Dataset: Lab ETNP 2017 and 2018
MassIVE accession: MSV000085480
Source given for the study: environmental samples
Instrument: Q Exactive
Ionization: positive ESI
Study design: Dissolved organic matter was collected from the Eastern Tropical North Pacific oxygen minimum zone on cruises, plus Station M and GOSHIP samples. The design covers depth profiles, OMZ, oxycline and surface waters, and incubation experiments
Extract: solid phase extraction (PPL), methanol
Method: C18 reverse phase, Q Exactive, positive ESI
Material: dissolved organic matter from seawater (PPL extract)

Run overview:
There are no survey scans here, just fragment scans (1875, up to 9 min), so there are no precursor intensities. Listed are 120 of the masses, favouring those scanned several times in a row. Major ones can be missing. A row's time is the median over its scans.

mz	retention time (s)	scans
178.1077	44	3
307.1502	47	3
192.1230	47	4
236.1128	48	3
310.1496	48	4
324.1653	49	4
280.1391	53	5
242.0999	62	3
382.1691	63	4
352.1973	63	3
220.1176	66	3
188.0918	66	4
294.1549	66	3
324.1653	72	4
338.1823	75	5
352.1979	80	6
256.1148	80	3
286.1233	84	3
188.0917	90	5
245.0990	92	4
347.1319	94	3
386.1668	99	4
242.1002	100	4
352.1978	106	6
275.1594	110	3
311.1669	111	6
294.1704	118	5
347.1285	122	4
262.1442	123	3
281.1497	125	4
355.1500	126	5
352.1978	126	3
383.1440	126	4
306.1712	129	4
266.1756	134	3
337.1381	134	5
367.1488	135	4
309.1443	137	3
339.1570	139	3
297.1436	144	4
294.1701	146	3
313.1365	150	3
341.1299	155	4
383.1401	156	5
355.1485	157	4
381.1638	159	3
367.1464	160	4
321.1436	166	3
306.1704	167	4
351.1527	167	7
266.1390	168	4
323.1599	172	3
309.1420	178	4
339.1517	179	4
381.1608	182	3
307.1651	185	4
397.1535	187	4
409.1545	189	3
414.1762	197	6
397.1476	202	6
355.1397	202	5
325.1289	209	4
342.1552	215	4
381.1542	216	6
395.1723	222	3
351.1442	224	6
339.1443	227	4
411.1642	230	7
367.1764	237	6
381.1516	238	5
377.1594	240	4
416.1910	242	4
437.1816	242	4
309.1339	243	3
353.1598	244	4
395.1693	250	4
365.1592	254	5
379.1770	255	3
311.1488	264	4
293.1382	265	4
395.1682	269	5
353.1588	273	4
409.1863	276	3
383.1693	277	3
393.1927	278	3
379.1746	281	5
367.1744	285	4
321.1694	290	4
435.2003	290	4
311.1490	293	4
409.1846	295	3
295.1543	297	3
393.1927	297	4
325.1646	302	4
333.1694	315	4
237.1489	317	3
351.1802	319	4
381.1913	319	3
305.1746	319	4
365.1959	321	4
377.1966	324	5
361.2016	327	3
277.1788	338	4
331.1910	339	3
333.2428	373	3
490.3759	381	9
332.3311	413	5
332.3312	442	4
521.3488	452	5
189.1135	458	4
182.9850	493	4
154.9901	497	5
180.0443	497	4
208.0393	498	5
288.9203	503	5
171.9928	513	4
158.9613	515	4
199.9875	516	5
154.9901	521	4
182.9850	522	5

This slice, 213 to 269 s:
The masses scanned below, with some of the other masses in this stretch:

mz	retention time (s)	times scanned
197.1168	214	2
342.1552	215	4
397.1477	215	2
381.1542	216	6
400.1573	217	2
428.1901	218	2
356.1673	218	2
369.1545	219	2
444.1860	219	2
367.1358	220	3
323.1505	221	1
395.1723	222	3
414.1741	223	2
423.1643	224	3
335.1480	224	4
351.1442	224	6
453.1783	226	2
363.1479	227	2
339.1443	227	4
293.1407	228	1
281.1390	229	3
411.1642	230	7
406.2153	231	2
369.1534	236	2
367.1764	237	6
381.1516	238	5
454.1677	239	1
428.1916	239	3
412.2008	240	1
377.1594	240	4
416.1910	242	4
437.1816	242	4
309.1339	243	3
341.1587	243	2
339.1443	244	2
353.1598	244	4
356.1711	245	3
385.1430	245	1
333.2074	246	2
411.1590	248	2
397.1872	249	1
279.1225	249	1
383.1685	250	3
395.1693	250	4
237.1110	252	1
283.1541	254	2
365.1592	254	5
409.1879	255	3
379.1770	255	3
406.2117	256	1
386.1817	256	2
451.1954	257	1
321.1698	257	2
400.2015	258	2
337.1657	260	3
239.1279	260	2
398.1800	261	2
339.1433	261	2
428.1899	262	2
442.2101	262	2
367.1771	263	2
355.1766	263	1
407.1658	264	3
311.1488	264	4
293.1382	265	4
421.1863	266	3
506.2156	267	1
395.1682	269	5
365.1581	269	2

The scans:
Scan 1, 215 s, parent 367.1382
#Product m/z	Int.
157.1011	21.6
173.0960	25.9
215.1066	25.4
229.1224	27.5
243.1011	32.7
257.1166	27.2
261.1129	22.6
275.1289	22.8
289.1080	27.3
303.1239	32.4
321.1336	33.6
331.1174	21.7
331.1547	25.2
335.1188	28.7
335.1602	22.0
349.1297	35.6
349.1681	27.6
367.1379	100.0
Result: C18H23O8+; most likely C18H22O8 as [M+H]+. No structure assigned.
Annotated peaks:
157.1011 C12H13+
173.0960 C12H13O+ loss of C6H10O7
215.1066 C14H15O2+ loss of C4H8O6
229.1224 C15H17O2+ loss of C3H6O6
243.1011 C15H15O3+ loss of C3H8O5
257.1166 C16H17O3+ loss of C2H6O5
261.1129 C15H17O4+ loss of C3H6O4
275.1289 C16H19O4+ loss of C2H4O4
289.1080 C16H17O5+ loss of C2H6O3
303.1239 C17H19O5+ loss of CH2O2 + H2O
321.1336 C17H21O6+ loss of CH2O2
331.1174 C18H19O6+ loss of 2 H2O
367.1379 C18H23O8+ (precursor)

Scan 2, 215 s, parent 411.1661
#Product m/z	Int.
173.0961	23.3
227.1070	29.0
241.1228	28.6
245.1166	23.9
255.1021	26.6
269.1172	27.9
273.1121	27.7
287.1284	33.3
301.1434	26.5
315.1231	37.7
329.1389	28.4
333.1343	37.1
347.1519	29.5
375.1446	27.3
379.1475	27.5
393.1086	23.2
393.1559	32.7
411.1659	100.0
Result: C20H27O9+; most likely C20H26O9 as [M+H]+. No structure assigned.
Annotated peaks:
173.0961 C12H13O+
227.1070 C15H15O2+ loss of C5H12O7
241.1228 C16H17O2+ loss of C4H10O7
245.1166 C15H17O3+ loss of C5H10O6
269.1172 C17H17O3+
273.1121 C16H17O4+ loss of C4H10O5
287.1284 C17H19O4+ loss of C3H8O5
301.1434 C18H21O4+ loss of C2H6O5
315.1231 C18H19O5+
329.1389 C19H21O5+
333.1343 C18H21O6+ loss of C2H6O3
375.1446 C20H23O7+ loss of 2 H2O
393.1559 C20H25O8+ loss of H2O
411.1659 C20H27O9+ (precursor)

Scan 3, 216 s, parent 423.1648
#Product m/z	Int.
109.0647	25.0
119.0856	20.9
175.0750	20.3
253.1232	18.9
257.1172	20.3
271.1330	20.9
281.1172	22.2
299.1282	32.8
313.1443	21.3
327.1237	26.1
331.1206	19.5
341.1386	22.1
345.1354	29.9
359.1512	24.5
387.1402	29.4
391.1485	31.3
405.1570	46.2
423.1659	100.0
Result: Best ion formula, uncertain: C21H27O9+.
Annotated peaks:
109.0647 C7H9O+
119.0856 C9H11+
175.0750 C11H11O2+
253.1232 C17H17O2+ loss of C4H10O7
257.1172 C16H17O3+ loss of C5H10O6
271.1330 C17H19O3+ loss of C4H8O6
281.1172 C18H17O3+
299.1282 C18H19O4+ loss of C3H8O5
313.1443 C19H21O4+ loss of C2H6O5
327.1237 C19H19O5+
341.1386 C20H21O5+
423.1659 C21H27O9+ (precursor)

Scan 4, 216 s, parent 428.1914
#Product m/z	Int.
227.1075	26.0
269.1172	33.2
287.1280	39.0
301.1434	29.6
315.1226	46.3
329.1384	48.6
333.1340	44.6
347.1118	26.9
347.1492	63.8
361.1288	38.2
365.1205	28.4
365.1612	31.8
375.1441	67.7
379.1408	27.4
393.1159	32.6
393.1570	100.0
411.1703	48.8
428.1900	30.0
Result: C20H30NO9+; most likely C20H26O9 as [M+NH4]+. No structure assigned.
Annotated peaks:
227.1075 C15H15O2+
269.1172 C17H17O3+
287.1280 C17H19O4+
301.1434 C18H21O4+
315.1226 C18H19O5+
329.1384 C19H21O5+
333.1340 C18H21O6+
347.1118 C18H19O7+
347.1492 C19H23O6+
361.1288 C19H21O7+
375.1441 C20H23O7+ loss of 2 H2O + NH3
428.1900 C20H30NO9+ (precursor)

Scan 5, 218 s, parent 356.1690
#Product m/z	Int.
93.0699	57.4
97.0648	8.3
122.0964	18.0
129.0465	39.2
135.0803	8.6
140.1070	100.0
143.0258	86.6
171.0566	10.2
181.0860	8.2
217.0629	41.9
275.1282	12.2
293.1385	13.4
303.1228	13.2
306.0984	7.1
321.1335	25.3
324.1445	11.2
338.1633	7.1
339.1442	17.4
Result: Likely metal adduct ion.

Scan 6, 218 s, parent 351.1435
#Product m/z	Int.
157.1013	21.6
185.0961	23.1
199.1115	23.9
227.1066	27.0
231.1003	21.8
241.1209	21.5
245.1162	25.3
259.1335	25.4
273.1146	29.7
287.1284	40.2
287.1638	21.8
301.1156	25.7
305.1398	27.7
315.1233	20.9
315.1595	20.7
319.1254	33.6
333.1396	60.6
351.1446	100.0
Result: C18H23O7+; most likely C18H22O7 as [M+H]+. No structure assigned.
Annotated peaks:
157.1013 C12H13+ loss of C6H10O7
185.0961 C13H13O+ loss of C5H10O6
199.1115 C14H15O+ loss of C4H8O6
227.1066 C15H15O2+ loss of C3H8O5
259.1335 C16H19O3+ loss of C2H4O4
287.1284 C17H19O4+ loss of CH2O2 + H2O
315.1233 C18H19O5+ loss of 2 H2O
351.1446 C18H23O7+ (precursor)

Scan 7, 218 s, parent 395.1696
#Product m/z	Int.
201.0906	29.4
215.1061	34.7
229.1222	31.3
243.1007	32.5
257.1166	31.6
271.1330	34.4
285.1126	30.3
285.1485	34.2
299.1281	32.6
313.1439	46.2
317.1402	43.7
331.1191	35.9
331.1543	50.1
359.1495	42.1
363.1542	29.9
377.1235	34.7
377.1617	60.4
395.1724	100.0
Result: C20H27O8+; most likely C20H26O8 as [M+H]+. No structure assigned.
Annotated peaks:
201.0906 C13H13O2+ loss of C7H14O6
215.1061 C14H15O2+ loss of C6H12O6
229.1222 C15H17O2+ loss of C5H10O6
243.1007 C15H15O3+ loss of C5H12O5
257.1166 C16H17O3+ loss of C4H10O5
271.1330 C17H19O3+ loss of C3H8O5
285.1126 C17H17O4+
285.1485 C18H21O3+ loss of C2H6O5
299.1281 C18H19O4+
313.1439 C19H21O4+
331.1543 C19H23O5+ loss of CH2O2 + H2O
359.1495 C20H23O6+ loss of 2 H2O
395.1724 C20H27O8+ (precursor)

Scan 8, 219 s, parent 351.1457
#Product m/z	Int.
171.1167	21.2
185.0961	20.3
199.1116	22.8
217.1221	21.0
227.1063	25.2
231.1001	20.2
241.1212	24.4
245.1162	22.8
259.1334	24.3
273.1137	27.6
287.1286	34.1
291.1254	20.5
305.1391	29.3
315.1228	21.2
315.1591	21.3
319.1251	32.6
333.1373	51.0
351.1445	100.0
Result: Probably not a sample metabolite as such: calcium adduct ion, CaC12H29N3O4S+.

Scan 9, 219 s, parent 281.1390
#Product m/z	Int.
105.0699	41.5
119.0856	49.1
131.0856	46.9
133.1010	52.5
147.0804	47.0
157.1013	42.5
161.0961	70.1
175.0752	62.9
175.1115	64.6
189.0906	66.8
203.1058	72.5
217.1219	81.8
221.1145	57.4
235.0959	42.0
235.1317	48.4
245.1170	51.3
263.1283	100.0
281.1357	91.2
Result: C15H21O5+; most likely C15H20O5 as [M+H]+. No structure assigned.
Annotated peaks:
105.0699 C8H9+ loss of C7H12O5
119.0856 C9H11+ loss of C6H10O5
131.0856 C10H11+ loss of C5H10O5
133.1010 C10H13+ loss of C5H8O5
147.0804 C10H11O+ loss of C5H10O4
157.1013 C12H13+ loss of C3H8O5
161.0961 C11H13O+ loss of C4H8O4
175.0752 C11H11O2+ loss of C4H10O3
175.1115 C12H15O+ loss of C3H6O4
189.0906 C12H13O2+ loss of C3H8O3
203.1058 C13H15O2+ loss of C2H6O3
217.1219 C14H17O2+ loss of CH2O2 + H2O
235.0959 C13H15O4+ loss of C2H6O
245.1170 C15H17O3+ loss of 2 H2O
263.1283 C15H19O4+ loss of H2O
281.1357 C15H21O5+ (precursor)

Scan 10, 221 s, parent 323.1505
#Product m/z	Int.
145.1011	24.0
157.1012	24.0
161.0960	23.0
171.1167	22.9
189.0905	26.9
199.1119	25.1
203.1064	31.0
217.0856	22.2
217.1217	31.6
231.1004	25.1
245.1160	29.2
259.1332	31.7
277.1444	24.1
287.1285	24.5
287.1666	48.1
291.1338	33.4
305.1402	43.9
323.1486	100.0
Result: C17H23O6+; most likely C17H22O6 as [M+H]+. No structure assigned.
Annotated peaks:
145.1011 C11H13+ loss of C6H10O6
157.1012 C12H13+ loss of C5H10O6
161.0960 C11H13O+ loss of C6H10O5
171.1167 C13H15+ loss of C4H8O6
189.0905 C12H13O2+ loss of C5H10O4
199.1119 C14H15O+ loss of C3H8O5
203.1064 C13H15O2+ loss of C4H8O4
217.0856 C13H13O3+ loss of C4H10O3
217.1217 C14H17O2+ loss of C3H6O4
259.1332 C16H19O3+ loss of CH2O2 + H2O
277.1444 C16H21O4+ loss of CH2O2
287.1285 C17H19O4+ loss of 2 H2O
323.1486 C17H23O6+ (precursor)

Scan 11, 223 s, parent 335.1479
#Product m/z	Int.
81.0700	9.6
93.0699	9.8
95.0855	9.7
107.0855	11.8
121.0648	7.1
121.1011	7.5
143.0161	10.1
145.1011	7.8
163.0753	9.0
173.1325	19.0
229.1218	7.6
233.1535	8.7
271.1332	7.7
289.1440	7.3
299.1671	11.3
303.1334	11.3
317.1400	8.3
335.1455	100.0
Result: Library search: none. No confident formula. Small ions: 173.1325 C13H17+, 145.1011 C11H13+, 121.1011 C9H13+, 121.0648 C8H9O+, 107.0855 C8H11+, 95.0855 C7H11+, 93.0699 C7H9+, 81.0700 C6H9+.

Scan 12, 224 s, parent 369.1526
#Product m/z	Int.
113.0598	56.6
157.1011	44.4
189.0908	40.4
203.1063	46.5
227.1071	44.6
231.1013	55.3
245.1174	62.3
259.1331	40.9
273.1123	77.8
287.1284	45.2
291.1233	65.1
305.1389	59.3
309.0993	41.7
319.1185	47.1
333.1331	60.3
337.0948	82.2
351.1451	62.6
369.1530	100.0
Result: C18H25O8+; most likely C18H24O8 as [M+H]+. No structure assigned.
Annotated peaks:
113.0598 C6H9O2+
157.1011 C12H13+
189.0908 C12H13O2+ loss of C6H12O6
203.1063 C13H15O2+ loss of C5H10O6
227.1071 C15H15O2+
231.1013 C14H15O3+ loss of C4H10O5
245.1174 C15H17O3+ loss of C3H8O5
259.1331 C16H19O3+ loss of C2H6O5
273.1123 C16H17O4+
287.1284 C17H19O4+
291.1233 C16H19O5+ loss of C2H6O3
305.1389 C17H21O5+ loss of CH2O2 + H2O
319.1185 C17H19O6+
333.1331 C18H21O6+ loss of 2 H2O
351.1451 C18H23O7+ loss of H2O
369.1530 C18H25O8+ (precursor)

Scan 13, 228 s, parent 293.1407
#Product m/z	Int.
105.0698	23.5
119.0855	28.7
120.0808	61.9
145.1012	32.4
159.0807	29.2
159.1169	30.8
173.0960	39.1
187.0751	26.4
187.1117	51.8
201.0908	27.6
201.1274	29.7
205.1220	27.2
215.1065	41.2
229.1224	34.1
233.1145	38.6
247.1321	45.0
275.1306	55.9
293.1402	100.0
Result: Probably not a sample metabolite as such: calcium adduct ion, CaC13H26O3Na+.

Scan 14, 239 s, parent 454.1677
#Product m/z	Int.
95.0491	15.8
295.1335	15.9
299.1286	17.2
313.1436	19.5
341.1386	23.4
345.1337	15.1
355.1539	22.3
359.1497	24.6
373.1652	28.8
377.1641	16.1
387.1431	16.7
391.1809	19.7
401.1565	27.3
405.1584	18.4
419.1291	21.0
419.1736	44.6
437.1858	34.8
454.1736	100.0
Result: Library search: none. No confident formula. Small ions: 95.0491 C6H7O+.

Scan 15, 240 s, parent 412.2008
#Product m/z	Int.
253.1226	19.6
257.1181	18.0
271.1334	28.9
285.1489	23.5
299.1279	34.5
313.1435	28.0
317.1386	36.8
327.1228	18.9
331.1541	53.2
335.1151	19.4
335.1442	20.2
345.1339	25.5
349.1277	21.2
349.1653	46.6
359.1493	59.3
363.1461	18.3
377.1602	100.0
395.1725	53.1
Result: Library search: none. No confident formula.

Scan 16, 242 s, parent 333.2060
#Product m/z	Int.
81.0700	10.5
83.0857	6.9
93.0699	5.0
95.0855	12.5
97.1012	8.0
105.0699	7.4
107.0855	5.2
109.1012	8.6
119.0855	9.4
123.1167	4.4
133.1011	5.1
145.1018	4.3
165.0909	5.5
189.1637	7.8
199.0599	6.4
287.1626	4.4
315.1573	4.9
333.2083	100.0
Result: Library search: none. Tentative formulas, best first: C20H29O4+ 0.63. Assuming C20H29O4+: fragment formulas: 189.1637 C14H21+, 165.0909 C10H13O2+, 145.1018 C11H13+, 133.1011 C10H13+, 123.1167 C9H15+, 119.0855 C9H11+, 109.1012 C8H13+, 107.0855 C8H11+, 105.0699 C8H9+, 97.1012 C7H13+, 95.0855 C7H11+, 93.0699 C7H9+, 83.0857 C6H11+, 81.0700 C6H9+.

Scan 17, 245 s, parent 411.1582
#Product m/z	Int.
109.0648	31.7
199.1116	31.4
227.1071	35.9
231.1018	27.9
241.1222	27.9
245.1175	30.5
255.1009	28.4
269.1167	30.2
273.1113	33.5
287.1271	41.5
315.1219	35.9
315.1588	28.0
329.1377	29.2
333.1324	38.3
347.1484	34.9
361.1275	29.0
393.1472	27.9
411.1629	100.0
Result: Probably not a sample metabolite as such: calcium adduct ion, CaC15H33NO7S+.

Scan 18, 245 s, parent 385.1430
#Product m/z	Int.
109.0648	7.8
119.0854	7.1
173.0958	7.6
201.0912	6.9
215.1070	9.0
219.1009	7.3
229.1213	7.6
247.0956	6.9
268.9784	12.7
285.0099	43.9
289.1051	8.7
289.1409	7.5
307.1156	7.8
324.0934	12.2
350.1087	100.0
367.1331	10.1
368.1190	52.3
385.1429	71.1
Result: Probably not a sample metabolite as such: calcium adduct ion, CaC18H30O4Cl+.

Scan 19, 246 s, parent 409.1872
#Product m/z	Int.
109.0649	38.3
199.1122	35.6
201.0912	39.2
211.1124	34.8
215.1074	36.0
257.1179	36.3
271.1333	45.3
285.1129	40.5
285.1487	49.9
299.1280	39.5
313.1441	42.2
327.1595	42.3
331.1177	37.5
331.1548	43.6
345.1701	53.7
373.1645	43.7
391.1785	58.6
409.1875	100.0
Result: C21H29O8+; most likely C21H28O8 as [M+H]+. No structure assigned.
Annotated peaks:
109.0649 C7H9O+
199.1122 C14H15O+
201.0912 C13H13O2+
211.1124 C15H15O+ loss of C6H14O7
215.1074 C14H15O2+ loss of C7H14O6
257.1179 C16H17O3+ loss of C5H12O5
271.1333 C17H19O3+ loss of C4H10O5
285.1487 C18H21O3+ loss of C3H8O5
299.1280 C18H19O4+
313.1441 C19H21O4+
327.1595 C20H23O4+
331.1177 C18H19O6+
331.1548 C19H23O5+ loss of C2H6O3
345.1701 C20H25O5+ loss of CH2O2 + H2O
373.1645 C21H25O6+ loss of 2 H2O
409.1875 C21H29O8+ (precursor)

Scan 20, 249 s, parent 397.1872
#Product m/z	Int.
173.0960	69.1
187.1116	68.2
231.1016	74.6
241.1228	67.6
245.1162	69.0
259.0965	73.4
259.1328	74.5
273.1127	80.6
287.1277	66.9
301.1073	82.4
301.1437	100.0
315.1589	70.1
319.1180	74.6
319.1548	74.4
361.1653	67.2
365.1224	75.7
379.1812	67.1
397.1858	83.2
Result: Best ion formula, uncertain: C20H29O8+. Another ion of the same compound would help confirm this.
Annotated peaks:
173.0960 C12H13O+
187.1116 C13H15O+
231.1016 C14H15O3+ loss of C6H14O5
259.1328 C16H19O3+ loss of C4H10O5
287.1277 C17H19O4+
301.1073 C17H17O5+
301.1437 C18H21O4+
315.1589 C19H23O4+
319.1180 C17H19O6+
319.1548 C18H23O5+ loss of C2H6O3
361.1653 C20H25O6+ loss of 2 H2O
397.1858 C20H29O8+ (precursor)

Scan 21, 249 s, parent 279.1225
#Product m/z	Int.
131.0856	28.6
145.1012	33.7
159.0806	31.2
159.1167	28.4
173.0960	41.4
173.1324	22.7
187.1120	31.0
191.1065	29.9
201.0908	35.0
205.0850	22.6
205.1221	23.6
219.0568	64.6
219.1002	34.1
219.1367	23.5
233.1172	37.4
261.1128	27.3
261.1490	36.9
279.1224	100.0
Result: The ion is C15H19O5+.
Annotated peaks:
131.0856 C10H11+ loss of C5H8O5
145.1012 C11H13+ loss of C4H6O5
159.0806 C11H11O+ loss of C4H8O4
159.1167 C12H15+ loss of C3H4O5
173.0960 C12H13O+ loss of C3H6O4
173.1324 C13H17+ loss of C2H2O5
187.1120 C13H15O+ loss of C2H4O4
191.1065 C12H15O2+ loss of C3H4O3
201.0908 C13H13O2+ loss of C2H6O3
205.0850 C12H13O3+ loss of C3H6O2
205.1221 C13H17O2+ loss of C2H2O3
233.1172 C14H17O3+ loss of CH2O2
261.1128 C15H17O4+ loss of H2O
279.1224 C15H19O5+ (precursor)

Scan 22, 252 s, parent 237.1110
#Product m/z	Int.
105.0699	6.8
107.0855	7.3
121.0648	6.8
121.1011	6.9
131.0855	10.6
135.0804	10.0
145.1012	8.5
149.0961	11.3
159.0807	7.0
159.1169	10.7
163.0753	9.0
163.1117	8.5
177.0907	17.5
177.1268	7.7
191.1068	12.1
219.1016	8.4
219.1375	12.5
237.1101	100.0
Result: Best ion formula, uncertain: C11H18NaO4+.
Annotated peaks:
105.0699 C8H9+
107.0855 C8H11+ loss of C3H7NaO4
121.0648 C8H9O+
121.1011 C9H13+ loss of C2H5NaO4
131.0855 C10H11+
135.0804 C9H11O+
145.1012 C11H13+
149.0961 C10H13O+
159.0807 C11H11O+
163.0753 C10H11O2+
163.1117 C11H15O+
177.0907 C11H13O2+
237.1101 C11H18NaO4+ (precursor)

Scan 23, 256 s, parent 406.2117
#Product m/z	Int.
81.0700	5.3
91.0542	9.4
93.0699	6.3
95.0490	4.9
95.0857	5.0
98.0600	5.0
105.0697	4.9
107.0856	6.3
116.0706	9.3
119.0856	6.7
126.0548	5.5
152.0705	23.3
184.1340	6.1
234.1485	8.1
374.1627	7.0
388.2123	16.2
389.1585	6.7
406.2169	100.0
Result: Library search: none. No confident formula. Small ions: 152.0705 C8H10NO2+, 126.0548 C6H8NO2+, 119.0856 C9H11+, 116.0706 C5H10NO2+, 107.0856 C8H11+, 105.0697 C8H9+, 98.0600 C5H8NO+, 95.0857 C7H11+, 95.0490 C6H7O+, 93.0699 C7H9+, 91.0542 C7H7+, 81.0700 C6H9+. Often a marker: 91.0542 (benzyl or tropylium); isomers are possible.

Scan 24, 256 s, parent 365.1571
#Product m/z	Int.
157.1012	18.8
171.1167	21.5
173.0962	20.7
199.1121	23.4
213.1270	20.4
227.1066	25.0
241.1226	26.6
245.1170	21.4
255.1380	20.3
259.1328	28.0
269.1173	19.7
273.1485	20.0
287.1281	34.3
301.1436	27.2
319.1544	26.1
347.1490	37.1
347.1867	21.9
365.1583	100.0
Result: Probably not a sample metabolite as such: calcium adduct ion, CaC17H29N2O2S+.

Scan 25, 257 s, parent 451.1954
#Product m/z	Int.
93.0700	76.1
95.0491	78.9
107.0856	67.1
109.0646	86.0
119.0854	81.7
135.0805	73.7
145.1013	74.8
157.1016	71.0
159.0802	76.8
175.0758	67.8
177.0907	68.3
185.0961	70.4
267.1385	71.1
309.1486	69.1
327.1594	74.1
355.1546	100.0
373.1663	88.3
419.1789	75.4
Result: Best ion formula, uncertain: C23H31O9+.
Annotated peaks:
93.0700 C7H9+
95.0491 C6H7O+
107.0856 C8H11+
109.0646 C7H9O+
119.0854 C9H11+
135.0805 C9H11O+
145.1013 C11H13+
157.1016 C12H13+
159.0802 C11H11O+
175.0758 C11H11O2+
177.0907 C11H13O2+
185.0961 C13H13O+
267.1385 C18H19O2+ loss of C5H12O7
309.1486 C20H21O3+
327.1594 C20H23O4+ loss of C3H8O5
355.1546 C21H23O5+

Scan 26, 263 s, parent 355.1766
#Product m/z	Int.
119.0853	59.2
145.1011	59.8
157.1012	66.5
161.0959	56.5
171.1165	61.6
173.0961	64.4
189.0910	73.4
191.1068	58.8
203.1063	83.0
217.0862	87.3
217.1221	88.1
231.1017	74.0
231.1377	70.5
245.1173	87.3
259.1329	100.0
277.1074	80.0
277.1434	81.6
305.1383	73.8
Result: Best ion formula, uncertain: C18H27O7+. Another ion of the same compound would help confirm this.
Annotated peaks:
119.0853 C9H11+
145.1011 C11H13+
157.1012 C12H13+ loss of C6H14O7
161.0959 C11H13O+ loss of C7H14O6
171.1165 C13H15+ loss of C5H12O7
173.0961 C12H13O+ loss of C6H14O6
189.0910 C12H13O2+ loss of C6H14O5
191.1068 C12H15O2+ loss of C6H12O5
203.1063 C13H15O2+ loss of C5H12O5
217.1221 C14H17O2+ loss of C4H10O5
231.1377 C15H19O2+ loss of C3H8O5
245.1173 C15H17O3+
259.1329 C16H19O3+
277.1074 C15H17O5+
277.1434 C16H21O4+ loss of C2H6O3
305.1383 C17H21O5+

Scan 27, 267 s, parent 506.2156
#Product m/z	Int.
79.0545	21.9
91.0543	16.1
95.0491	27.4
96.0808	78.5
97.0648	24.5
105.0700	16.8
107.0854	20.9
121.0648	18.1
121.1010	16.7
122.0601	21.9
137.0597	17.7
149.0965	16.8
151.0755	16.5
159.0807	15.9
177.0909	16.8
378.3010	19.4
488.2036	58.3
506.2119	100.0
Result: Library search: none. Tentative formulas, best first: C22H37NO10P+ 0.57; C27H33NNaO7+ 0.33. Assuming C22H37NO10P+: fragment formulas: 488.2036 C22H35NO9P+, 177.0909 C11H13O2+, 159.0807 C11H11O+, 151.0755 C9H11O2+, 149.0965 C10H13O+, 137.0597 C8H9O2+, 122.0601 C7H8NO+, 121.1010 C9H13+, 121.0648 C8H9O+, 107.0854 C8H11+, 105.0700 C8H9+, 97.0648 C6H9O+, 96.0808 C6H10N+, 95.0491 C6H7O+, 91.0543 C7H7+, 79.0545 C6H7+.

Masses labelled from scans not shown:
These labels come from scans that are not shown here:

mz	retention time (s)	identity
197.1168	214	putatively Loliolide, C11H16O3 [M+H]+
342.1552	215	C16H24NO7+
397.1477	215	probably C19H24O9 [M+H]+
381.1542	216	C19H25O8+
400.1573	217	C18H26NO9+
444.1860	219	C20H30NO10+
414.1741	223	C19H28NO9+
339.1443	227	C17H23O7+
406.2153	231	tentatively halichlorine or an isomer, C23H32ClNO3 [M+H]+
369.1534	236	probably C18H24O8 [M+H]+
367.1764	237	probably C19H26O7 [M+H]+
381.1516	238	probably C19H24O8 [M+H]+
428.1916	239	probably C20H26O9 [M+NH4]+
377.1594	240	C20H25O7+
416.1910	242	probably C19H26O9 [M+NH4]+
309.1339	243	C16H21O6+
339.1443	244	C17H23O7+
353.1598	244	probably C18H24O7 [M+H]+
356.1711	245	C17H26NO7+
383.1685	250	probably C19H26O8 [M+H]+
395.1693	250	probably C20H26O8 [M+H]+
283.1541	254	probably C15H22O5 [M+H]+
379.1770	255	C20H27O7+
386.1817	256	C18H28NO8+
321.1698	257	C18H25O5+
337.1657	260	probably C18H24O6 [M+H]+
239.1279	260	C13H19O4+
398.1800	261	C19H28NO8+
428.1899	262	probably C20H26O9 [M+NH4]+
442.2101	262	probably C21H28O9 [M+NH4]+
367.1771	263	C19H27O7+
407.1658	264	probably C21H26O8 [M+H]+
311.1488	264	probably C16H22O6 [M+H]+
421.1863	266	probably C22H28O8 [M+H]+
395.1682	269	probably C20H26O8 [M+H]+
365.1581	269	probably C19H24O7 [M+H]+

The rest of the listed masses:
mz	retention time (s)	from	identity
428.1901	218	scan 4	probably C20H26O9 [M+NH4]+
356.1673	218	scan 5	probably a metal adduct ion
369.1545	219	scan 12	probably C18H24O8 [M+H]+
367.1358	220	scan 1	probably C18H22O8 [M+H]+
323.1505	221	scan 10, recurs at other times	probably C17H22O6 [M+H]+ (perhaps background, or a peak's tail)
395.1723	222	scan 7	probably C20H26O8 [M+H]+
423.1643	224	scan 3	tentatively C21H27O9+
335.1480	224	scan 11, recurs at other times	unlabelled (perhaps background, or a peak's tail)
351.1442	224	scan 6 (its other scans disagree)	probably C18H22O7 [M+H]+
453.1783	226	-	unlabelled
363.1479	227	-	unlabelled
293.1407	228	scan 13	probably a calcium adduct ion
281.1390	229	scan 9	probably C15H20O5 [M+H]+
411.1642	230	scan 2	probably C20H26O9 [M+H]+
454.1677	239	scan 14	unlabelled
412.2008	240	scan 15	unlabelled
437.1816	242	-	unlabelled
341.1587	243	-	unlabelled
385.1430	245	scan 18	probably a calcium adduct ion
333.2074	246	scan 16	unlabelled
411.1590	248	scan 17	probably a calcium adduct ion
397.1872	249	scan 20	tentatively C20H29O8+
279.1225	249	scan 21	C15H19O5+
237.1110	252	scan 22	tentatively C11H18NaO4+
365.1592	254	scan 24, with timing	probably [M+H-H2O]+ of the molecule that gives 383.1685 (C19H26O8)
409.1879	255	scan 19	probably C21H28O8 [M+H]+
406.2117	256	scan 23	unlabelled
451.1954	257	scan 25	tentatively C23H31O9+
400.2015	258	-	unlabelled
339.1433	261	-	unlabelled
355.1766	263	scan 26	tentatively C18H27O7+
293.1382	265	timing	probably [M+H-H2O]+ of the molecule that gives 311.1488 (C16H22O6)
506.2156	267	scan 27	unlabelled

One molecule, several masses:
- At 250 s, 2 masses probably come from one molecule, C19H26O8: 383.1685 [M+H]+ and 365.1592 [M+H-H2O]+.
- At 264 s, 2 masses probably come from one molecule, C16H22O6: 311.1488 [M+H]+ and 293.1382 [M+H-H2O]+.